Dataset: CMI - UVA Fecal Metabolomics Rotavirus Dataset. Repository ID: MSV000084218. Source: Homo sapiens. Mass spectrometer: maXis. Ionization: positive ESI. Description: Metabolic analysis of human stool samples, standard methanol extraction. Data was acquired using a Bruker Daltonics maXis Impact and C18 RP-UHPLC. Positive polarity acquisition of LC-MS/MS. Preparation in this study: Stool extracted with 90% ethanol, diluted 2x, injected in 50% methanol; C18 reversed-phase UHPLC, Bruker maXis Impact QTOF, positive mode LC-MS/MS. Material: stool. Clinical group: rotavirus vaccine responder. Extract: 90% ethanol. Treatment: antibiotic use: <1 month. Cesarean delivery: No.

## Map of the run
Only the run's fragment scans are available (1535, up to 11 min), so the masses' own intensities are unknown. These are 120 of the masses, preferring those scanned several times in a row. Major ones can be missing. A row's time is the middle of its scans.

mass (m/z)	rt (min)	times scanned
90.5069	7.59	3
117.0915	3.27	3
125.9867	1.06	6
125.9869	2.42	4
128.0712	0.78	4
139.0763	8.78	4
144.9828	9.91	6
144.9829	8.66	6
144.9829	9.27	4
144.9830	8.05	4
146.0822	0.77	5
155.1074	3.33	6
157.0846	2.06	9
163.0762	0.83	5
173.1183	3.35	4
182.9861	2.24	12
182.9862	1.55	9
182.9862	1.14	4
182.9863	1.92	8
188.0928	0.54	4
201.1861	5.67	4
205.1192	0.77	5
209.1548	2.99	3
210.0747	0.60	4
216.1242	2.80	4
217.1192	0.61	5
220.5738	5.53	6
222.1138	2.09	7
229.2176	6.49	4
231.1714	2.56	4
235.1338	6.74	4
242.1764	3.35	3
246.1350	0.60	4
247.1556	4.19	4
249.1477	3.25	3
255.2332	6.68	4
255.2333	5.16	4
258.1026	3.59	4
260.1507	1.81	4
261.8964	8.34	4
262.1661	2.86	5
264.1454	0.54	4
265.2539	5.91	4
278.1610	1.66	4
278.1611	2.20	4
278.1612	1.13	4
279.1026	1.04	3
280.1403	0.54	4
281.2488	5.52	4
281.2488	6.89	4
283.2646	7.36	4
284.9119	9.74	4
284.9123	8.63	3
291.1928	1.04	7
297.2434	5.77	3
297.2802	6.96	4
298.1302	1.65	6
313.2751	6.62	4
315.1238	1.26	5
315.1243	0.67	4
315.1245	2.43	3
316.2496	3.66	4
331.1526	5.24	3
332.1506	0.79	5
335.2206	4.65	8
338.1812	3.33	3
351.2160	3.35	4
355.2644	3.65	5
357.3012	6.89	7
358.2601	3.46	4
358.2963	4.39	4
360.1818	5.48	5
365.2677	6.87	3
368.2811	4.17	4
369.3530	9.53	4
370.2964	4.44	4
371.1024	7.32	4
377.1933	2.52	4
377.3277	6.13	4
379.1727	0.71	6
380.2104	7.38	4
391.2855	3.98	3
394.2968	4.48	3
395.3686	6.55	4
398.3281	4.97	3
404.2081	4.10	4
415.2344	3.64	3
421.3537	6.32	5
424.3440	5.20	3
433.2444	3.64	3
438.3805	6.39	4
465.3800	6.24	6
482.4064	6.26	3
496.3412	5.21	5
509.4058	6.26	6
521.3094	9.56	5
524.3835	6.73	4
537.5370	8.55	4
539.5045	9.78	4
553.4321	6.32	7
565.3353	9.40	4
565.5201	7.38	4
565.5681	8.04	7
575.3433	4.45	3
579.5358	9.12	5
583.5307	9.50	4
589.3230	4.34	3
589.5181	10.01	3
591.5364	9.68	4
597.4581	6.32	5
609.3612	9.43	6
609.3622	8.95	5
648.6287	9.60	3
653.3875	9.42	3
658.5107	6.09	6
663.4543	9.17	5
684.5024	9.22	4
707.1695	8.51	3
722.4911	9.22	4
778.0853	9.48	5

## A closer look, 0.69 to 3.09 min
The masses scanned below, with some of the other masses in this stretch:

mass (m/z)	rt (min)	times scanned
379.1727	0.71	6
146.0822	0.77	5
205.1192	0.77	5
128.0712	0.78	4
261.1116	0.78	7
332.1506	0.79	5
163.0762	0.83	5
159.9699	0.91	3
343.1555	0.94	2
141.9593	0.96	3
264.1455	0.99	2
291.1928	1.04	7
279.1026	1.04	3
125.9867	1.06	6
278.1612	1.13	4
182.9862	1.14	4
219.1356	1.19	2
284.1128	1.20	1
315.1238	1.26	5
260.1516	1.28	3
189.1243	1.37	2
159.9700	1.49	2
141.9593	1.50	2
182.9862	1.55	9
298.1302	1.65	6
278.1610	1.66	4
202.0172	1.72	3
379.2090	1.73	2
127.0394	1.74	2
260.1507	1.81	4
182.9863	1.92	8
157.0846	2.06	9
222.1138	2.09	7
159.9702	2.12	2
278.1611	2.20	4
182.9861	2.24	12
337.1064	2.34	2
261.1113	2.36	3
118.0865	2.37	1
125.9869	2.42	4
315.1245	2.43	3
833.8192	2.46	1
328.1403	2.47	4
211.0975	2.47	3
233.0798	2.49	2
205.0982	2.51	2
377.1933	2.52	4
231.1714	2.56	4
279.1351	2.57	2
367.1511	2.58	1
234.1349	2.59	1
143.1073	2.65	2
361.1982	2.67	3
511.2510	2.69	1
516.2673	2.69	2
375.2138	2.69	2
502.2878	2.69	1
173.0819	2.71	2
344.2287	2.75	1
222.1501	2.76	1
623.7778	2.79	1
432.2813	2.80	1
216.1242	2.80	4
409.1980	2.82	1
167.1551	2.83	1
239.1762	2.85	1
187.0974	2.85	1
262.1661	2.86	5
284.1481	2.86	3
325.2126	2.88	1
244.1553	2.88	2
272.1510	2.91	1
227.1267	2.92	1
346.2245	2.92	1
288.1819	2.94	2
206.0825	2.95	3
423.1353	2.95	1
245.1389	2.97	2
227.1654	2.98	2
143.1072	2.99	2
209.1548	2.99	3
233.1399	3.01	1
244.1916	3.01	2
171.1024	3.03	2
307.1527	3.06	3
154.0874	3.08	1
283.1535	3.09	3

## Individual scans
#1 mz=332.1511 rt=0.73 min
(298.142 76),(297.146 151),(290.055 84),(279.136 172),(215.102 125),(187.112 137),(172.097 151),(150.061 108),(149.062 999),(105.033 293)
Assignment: Best ion formula, uncertain: C18H22NO5+. Much of the strong signal is not assigned to this ion.

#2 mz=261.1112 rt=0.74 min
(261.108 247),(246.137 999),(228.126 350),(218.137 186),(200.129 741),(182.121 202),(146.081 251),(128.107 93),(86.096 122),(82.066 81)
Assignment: Small ions: 128.107 C7H14NO+, 82.066 C5H8N+.

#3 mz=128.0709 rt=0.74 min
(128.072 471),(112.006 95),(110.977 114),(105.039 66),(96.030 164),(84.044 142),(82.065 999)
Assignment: C6H10NO2+; most likely C6H9NO2 as [M+H]+. No structure assigned. Likely class: Carboxylic acids and derivatives.
Fragment ions:
  82.065 C5H8N+ loss of CH2O2
  84.044 C4H6NO+ loss of C2H4O
  128.072 C6H10NO2+ precursor
Possible structures for C6H9NO2 [M+H]+ (probability):
  4-Methylene-proline, C=C1CNC(C(=O)O)C1 (0.09)
  2,3,4,5-tetrahydropyridine-2-carboxylic acid, O=C(O)C1CCCC=N1 (0.05)
  something else (0.86)

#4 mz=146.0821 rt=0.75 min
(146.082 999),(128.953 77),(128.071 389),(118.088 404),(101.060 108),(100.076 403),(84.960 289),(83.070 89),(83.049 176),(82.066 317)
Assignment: Composition C6H12NO3+; not identified further. This scan alone may not settle the call.
Fragment ions:
  82.066 C5H8N+ loss of CH2O2 + H2O
  83.049 C5H7O+ loss of CH5NO2
  100.076 C5H10NO+ loss of CH2O2
  101.060 C5H9O2+ loss of CH3NO
  118.088 C5H12NO2+ loss of CO
  128.071 C6H10NO2+ loss of H2O
  146.082 C6H12NO3+ precursor

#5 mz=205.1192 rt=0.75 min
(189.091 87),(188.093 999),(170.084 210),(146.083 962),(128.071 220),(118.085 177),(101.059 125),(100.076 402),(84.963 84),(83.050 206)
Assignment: Best ion formula, uncertain: C8H17N2O4+. Another ion of the same compound would help confirm this.
Fragment ions:
  83.050 C5H7O+
  100.076 C5H10NO+
  101.059 C5H9O2+
  128.071 C6H10NO2+ loss of C2H7NO2
  188.093 C8H14NO4+ loss of NH3

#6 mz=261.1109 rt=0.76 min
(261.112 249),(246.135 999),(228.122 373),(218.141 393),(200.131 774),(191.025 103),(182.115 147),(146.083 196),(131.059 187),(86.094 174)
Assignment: Best ion formula, uncertain: C13H18NaO4+. Another ion of the same compound would help confirm this. Much of the strong signal is not assigned to this ion.

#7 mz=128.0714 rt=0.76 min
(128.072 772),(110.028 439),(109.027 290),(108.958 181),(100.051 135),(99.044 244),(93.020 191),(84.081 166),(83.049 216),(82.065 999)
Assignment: C6H10NO2+; most likely C6H9NO2 as [M+H]+. No structure assigned.
Fragment ions:
  82.065 C5H8N+ loss of CH2O2
  83.049 C5H7O+ loss of CH3NO
  84.081 C5H10N+ loss of CO2
  99.044 C5H7O2+ loss of CH3N
  128.072 C6H10NO2+ precursor

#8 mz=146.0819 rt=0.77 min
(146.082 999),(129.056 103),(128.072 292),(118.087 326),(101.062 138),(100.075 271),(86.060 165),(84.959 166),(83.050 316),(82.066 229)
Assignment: C6H12NO3+; most likely C6H11NO3 as [M+H]+. No structure assigned.
Fragment ions:
  82.066 C5H8N+ loss of CH2O2 + H2O
  83.050 C5H7O+ loss of CH5NO2
  86.060 C4H8NO+ loss of C2H4O2
  100.075 C5H10NO+ loss of CH2O2
  118.087 C5H12NO2+ loss of CO
  128.072 C6H10NO2+ loss of H2O
  129.056 C6H9O3+ loss of NH3
  146.082 C6H12NO3+ precursor

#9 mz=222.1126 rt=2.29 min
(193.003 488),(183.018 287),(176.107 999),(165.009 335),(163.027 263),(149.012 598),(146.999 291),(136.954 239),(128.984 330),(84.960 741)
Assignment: Best ion formula, uncertain: C12H16NO3+. This scan alone may not settle the call. Much of the strong signal is not assigned to this ion.

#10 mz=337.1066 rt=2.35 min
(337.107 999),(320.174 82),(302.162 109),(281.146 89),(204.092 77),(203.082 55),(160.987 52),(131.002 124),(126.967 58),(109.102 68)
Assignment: Composition C18H18NaO5+; not identified further. Another ion of the same compound would help confirm this.

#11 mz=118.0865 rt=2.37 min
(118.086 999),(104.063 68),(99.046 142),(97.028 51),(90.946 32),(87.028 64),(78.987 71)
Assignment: Best ion formula, uncertain: C5H12NO2+. This scan alone may not settle the call.

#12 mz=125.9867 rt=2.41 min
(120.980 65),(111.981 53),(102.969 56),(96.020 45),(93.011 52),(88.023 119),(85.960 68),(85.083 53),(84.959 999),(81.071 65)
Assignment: Likely inorganic or metal-containing ion. This scan alone may not settle the call.

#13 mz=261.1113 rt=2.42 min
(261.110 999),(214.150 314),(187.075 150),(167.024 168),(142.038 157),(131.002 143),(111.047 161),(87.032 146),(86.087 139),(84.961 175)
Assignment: Best ion formula, uncertain: C13H18NaO4+. Another ion of the same compound would help confirm this. Much of the strong signal is not assigned to this ion.

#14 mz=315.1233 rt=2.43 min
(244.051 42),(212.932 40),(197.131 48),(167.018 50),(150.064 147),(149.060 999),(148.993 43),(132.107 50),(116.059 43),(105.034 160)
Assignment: Tentatively Diethylene glycol dibenzoate, O=C(OCCOCCOC(=O)c1ccccc1)c1ccccc1 (C18H18O5, [M+H]+). This scan alone may not settle the call.
Fragment ions:
  105.034 C7H5O+
  149.060 C9H9O2+
Possible structures for C18H18O5 [M+H]+ (probability):
  Diethylene glycol dibenzoate, O=C(OCCOCCOC(=O)c1ccccc1)c1ccccc1 (0.64)
  something else (0.36)

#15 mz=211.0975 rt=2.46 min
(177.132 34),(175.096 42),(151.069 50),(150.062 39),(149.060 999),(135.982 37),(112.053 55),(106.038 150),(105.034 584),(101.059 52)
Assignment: Likely 2-(2-Hydroxyethoxy)ethyl benzoate, O=C(OCCOCCO)c1ccccc1 (C11H14O4, [M+H]+). Likely class: Benzene and substituted derivatives. This scan alone may not settle the call.
Fragment ions:
  105.034 C7H5O+ benzoyl
  149.060 C9H9O2+ (piece *CCOC(=O)c1ccccc1)
Possible structures for C11H14O4 [M+H]+ (probability):
  2-(2-Hydroxyethoxy)ethyl benzoate, O=C(OCCOCCO)c1ccccc1 (0.77)
  something else (0.23)

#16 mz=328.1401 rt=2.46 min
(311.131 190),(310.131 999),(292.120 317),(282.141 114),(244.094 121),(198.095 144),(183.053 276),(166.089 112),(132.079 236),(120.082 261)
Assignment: C15H22NO7+; most likely C15H21NO7 as [M+H]+. No structure assigned.

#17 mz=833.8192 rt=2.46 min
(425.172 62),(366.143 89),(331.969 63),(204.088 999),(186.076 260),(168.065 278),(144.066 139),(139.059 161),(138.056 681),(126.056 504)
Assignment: Small ions: 144.066 C6H10NO3+, 138.056 C7H8NO2+, 126.056 C6H8NO2+.

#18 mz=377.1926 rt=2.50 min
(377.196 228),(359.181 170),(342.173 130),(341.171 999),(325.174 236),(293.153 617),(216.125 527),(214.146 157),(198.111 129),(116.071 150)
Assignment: C16H29N2O8+; most likely C16H28N2O8 as [M+H]+. No structure assigned. This scan alone may not settle the call.
Fragment ions:
  116.071 C5H10NO2+
  341.171 C16H25N2O6+ loss of 2 H2O
  359.181 C16H27N2O7+ loss of H2O
  377.196 C16H29N2O8+ precursor

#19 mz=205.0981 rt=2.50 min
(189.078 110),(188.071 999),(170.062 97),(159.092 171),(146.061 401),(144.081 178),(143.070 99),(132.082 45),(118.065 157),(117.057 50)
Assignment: Likely Tryptophan, NC(Cc1c[nH]c2ccccc12)C(=O)O (C11H12N2O2, [M+H]+). Likely class: Indoles and derivatives.
Fragment ions:
  118.065 C8H8N+ (piece *c1c[nH]c2ccccc12)
  132.082 C9H10N+ (piece *Cc1c[nH]c2ccccc12)
  144.081 C10H10N+ loss of CH3NO2
  146.061 C9H8NO+ loss of C2H5NO
  159.092 C10H11N2+ tryptophan immonium
  188.071 C11H10NO2+ loss of NH3
Possible structures for C11H12N2O2 [M+H]+ (probability):
  Tryptophan, NC(Cc1c[nH]c2ccccc12)C(=O)O (0.81)
  something else (0.19)

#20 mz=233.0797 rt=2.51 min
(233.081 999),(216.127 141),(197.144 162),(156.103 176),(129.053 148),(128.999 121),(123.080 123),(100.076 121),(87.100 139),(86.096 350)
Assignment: Small ions: 156.103 C8H14NO2+, 100.076 C5H10NO+, 86.096 C5H12N+. Commonly read as 86.096 (leucine or isoleucine immonium), though other structures fit.

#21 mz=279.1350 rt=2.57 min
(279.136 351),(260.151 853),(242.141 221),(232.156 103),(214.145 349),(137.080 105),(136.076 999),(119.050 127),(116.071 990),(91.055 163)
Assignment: [M+H]+ of C14H18N2O4; a weak lead is tyrosyl-proline, NC(Cc1ccc(O)cc1)C(=O)N1CCCC1C(=O)O or something close to it. Likely class: Carboxylic acids and derivatives.
Fragment ions:
  91.055 C7H7+
  116.071 C5H10NO2+
  119.050 C8H7O+
  136.076 C8H10NO+
  279.136 C14H19N2O4+ precursor

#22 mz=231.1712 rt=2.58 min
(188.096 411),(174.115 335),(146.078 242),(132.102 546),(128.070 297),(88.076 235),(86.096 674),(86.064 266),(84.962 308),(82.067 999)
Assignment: Small ions: 88.076 C4H10NO+, 86.096 C5H12N+. Commonly read as 86.096 (leucine or isoleucine immonium), though other structures fit.

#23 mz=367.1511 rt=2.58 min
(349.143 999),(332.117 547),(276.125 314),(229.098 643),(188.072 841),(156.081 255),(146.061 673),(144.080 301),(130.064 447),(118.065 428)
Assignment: Composition C17H23N2O7+; not identified further.
Fragment ions:
  118.065 C8H8N+
  146.061 C9H8NO+
  156.081 C11H10N+
  188.072 C11H10NO2+
  229.098 C13H13N2O2+
  276.125 C15H18NO4+ loss of C2H5NO3

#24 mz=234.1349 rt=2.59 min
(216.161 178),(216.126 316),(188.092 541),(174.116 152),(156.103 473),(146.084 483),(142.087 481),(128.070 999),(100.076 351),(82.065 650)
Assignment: C10H20NO5+; most likely C10H19NO5 as [M+H]+. No structure assigned. Likely class: Carboxylic acids and derivatives.
Fragment ions:
  82.065 C5H8N+
  100.076 C5H10NO+
  142.087 C7H12NO2+ loss of C3H8O3
  156.103 C8H14NO2+ loss of C2H6O3
  188.092 C8H14NO4+ loss of C2H6O

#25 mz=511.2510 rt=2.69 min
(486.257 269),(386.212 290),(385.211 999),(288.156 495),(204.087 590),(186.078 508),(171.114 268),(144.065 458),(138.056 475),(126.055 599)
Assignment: Small ions: 171.114 C8H15N2O2+, 126.055 C6H8NO2+.

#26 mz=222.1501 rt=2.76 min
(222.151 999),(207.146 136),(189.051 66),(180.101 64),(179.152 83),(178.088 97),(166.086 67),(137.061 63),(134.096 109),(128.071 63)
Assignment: Best ion formula, uncertain: C13H20NO2+.

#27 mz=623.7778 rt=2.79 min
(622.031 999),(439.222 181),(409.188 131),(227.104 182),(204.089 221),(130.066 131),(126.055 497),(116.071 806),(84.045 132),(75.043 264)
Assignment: Small ions: 130.066 C9H8N+, 126.055 C6H8NO2+, 116.071 C5H10NO2+, 84.045 C4H6NO+.

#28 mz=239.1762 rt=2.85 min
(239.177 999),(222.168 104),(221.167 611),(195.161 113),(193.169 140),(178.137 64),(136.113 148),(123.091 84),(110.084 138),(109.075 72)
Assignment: Composition C13H23N2O2+; not identified further.
Fragment ions:
  136.113 C9H14N+
  178.137 C12H18O+•
  221.167 C13H21N2O+ loss of H2O
  239.177 C13H23N2O2+ precursor

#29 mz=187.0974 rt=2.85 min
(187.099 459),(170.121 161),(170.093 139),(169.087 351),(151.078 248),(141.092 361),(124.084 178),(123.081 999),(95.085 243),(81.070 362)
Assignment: C9H15O4+; most likely C9H14O4 as [M+H]+. No structure assigned.
Fragment ions:
  81.070 C6H9+
  95.085 C7H11+ loss of C2H4O4
  123.081 C8H11O+ loss of CH2O2 + H2O
  141.092 C8H13O2+ loss of CH2O2
  169.087 C9H13O3+ loss of H2O
  187.099 C9H15O4+ precursor
Possible structures for C9H14O4 [M+H]+ (probability):
  3-(7-oxooxepan-2-yl)propanoic acid, O=C(O)CCC1CCCCC(=O)O1 (0.06)
  something else (0.94)

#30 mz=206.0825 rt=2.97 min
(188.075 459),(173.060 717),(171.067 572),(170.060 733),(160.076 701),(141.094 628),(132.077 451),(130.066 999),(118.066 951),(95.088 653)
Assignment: Ranked ion formulas (unconfirmed): C11H12NO3+ 0.90. Top candidate: [M+H]+ of C11H11NO3. If C11H12NO3+: assigned ions: 170.060 C11H8NO+, 160.076 C10H10NO+, 130.066 C9H8N+, 118.066 C8H8N+. Mass differences fit 2 H2O to 170.060, CH2O2 to 160.076.

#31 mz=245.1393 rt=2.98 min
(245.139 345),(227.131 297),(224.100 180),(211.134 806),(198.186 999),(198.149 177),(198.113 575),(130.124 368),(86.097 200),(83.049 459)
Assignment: Small ions: 86.097 C5H12N+. Commonly read as 86.097 (leucine or isoleucine immonium), though other structures fit.

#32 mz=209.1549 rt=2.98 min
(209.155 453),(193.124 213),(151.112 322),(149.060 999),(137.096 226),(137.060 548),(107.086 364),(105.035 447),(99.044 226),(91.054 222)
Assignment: Best ion formula, uncertain: C13H21O2+.

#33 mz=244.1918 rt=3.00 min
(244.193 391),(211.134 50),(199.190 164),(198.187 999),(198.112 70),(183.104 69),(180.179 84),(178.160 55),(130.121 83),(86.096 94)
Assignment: Composition C13H26NO3+; not identified further.

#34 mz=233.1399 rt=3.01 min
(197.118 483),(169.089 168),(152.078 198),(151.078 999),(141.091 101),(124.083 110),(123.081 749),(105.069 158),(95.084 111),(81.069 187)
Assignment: Best ion formula, uncertain: C11H21O5+. This scan alone may not settle the call.

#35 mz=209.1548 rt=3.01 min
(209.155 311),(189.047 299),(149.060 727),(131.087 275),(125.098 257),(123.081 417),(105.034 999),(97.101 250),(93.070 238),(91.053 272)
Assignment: Composition C13H21O2+; not identified further. Much of the strong signal is not assigned to this ion.

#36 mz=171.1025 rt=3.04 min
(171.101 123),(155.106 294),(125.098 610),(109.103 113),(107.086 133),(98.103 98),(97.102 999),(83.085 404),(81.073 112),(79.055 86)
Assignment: Composition C9H15O3+; not identified further. This scan alone may not settle the call.
Fragment ions:
  79.055 C6H7+ loss of C3H8O3
  83.085 C6H11+ loss of C3H4O3
  97.102 C7H13+ loss of C2H2O3
  107.086 C8H11+ loss of CH2O2 + H2O
  171.101 C9H15O3+ precursor

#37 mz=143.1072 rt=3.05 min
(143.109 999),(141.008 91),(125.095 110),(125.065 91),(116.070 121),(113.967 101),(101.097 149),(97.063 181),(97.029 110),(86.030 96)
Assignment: Composition C8H15O2+; not identified further.

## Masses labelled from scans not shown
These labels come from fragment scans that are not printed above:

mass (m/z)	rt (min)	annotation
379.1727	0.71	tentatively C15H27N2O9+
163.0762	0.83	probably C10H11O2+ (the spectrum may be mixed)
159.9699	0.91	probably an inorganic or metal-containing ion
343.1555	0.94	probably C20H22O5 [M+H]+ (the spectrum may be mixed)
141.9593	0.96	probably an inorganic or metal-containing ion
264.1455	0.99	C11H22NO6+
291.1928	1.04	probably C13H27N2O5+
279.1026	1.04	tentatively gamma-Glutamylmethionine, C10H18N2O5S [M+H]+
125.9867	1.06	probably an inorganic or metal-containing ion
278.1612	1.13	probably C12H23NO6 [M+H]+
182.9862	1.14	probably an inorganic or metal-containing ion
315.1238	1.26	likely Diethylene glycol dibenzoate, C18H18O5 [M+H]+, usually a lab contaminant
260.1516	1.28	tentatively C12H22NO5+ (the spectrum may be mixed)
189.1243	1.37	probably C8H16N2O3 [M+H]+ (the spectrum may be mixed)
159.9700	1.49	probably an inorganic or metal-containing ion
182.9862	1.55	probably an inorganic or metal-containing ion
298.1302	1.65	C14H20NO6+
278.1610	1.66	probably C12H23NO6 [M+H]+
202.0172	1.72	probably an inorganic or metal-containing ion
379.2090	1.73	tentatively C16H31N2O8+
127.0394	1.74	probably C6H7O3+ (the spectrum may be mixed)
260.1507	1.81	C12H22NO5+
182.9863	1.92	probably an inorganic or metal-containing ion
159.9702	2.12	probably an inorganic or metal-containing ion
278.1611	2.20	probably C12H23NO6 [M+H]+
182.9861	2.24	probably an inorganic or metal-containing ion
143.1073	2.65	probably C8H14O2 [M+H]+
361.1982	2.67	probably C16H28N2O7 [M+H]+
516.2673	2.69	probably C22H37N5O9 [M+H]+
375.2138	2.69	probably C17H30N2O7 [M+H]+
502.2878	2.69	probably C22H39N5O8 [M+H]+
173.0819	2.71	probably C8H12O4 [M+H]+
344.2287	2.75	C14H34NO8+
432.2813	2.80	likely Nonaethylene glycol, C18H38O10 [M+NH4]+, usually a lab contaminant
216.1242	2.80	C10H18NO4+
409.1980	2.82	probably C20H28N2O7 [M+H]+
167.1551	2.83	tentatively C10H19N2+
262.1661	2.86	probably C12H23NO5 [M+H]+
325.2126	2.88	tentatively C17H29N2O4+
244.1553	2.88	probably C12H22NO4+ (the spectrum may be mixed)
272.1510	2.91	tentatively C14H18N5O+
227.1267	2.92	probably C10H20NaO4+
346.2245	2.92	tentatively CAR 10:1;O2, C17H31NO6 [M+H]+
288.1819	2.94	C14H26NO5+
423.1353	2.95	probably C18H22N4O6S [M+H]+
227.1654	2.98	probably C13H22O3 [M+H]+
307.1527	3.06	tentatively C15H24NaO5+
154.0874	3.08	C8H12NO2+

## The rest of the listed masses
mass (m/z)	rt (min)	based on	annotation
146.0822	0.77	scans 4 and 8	probably C6H11NO3 [M+H]+
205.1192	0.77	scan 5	tentatively C8H17N2O4+
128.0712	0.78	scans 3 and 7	probably C6H9NO2 [M+H]+
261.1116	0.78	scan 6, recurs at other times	tentatively C13H18NaO4+ (the spectrum may be mixed) (perhaps background, or a peak's tail)
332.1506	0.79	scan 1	tentatively C18H22NO5+ (the spectrum may be mixed)
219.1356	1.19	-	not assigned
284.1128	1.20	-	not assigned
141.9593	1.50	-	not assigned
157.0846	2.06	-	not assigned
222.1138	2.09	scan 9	tentatively C12H16NO3+ (the spectrum may be mixed)
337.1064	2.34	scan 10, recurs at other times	probably C18H18NaO5+ (perhaps background, or a peak's tail)
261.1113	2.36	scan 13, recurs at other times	tentatively C13H18NaO4+ (the spectrum may be mixed) (perhaps background, or a peak's tail)
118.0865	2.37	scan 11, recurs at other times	tentatively C5H12NO2+ (perhaps background, or a peak's tail)
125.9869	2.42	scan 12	probably an inorganic or metal-containing ion
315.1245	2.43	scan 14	tentatively Diethylene glycol dibenzoate, C18H18O5 [M+H]+, usually a lab contaminant
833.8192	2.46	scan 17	not assigned
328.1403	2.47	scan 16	probably C15H21NO7 [M+H]+
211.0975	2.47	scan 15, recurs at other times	likely 2-(2-Hydroxyethoxy)ethyl benzoate, C11H14O4 [M+H]+, usually a lab contaminant (perhaps background, or a peak's tail)
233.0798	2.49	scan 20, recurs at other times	not assigned (perhaps background, or a peak's tail)
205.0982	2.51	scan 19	likely Tryptophan, C11H12N2O2 [M+H]+
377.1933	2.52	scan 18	probably C16H28N2O8 [M+H]+
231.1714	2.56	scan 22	not assigned
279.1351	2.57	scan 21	tentatively tyrosyl-proline or an isomer, C14H18N2O4 [M+H]+
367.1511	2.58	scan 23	C17H23N2O7+
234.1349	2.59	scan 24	probably C10H19NO5 [M+H]+
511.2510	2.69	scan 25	not assigned
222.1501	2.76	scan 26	tentatively C13H20NO2+
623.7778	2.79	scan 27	not assigned
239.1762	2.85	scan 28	C13H23N2O2+
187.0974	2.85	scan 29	probably C9H14O4 [M+H]+
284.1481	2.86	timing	probably [M+Na]+ of the molecule that gives 262.1661 (C12H23NO5)
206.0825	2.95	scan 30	not assigned
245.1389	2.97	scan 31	not assigned
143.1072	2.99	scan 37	probably C8H15O2+
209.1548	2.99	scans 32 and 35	tentatively C13H21O2+
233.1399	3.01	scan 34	tentatively C11H21O5+
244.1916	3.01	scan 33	probably C13H26NO3+
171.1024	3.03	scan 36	probably C9H15O3+
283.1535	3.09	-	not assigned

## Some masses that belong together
- At 2.86 min, 2 masses probably come from one molecule, C12H23NO5: 262.1661 [M+H]+ and 284.1481 [M+Na]+.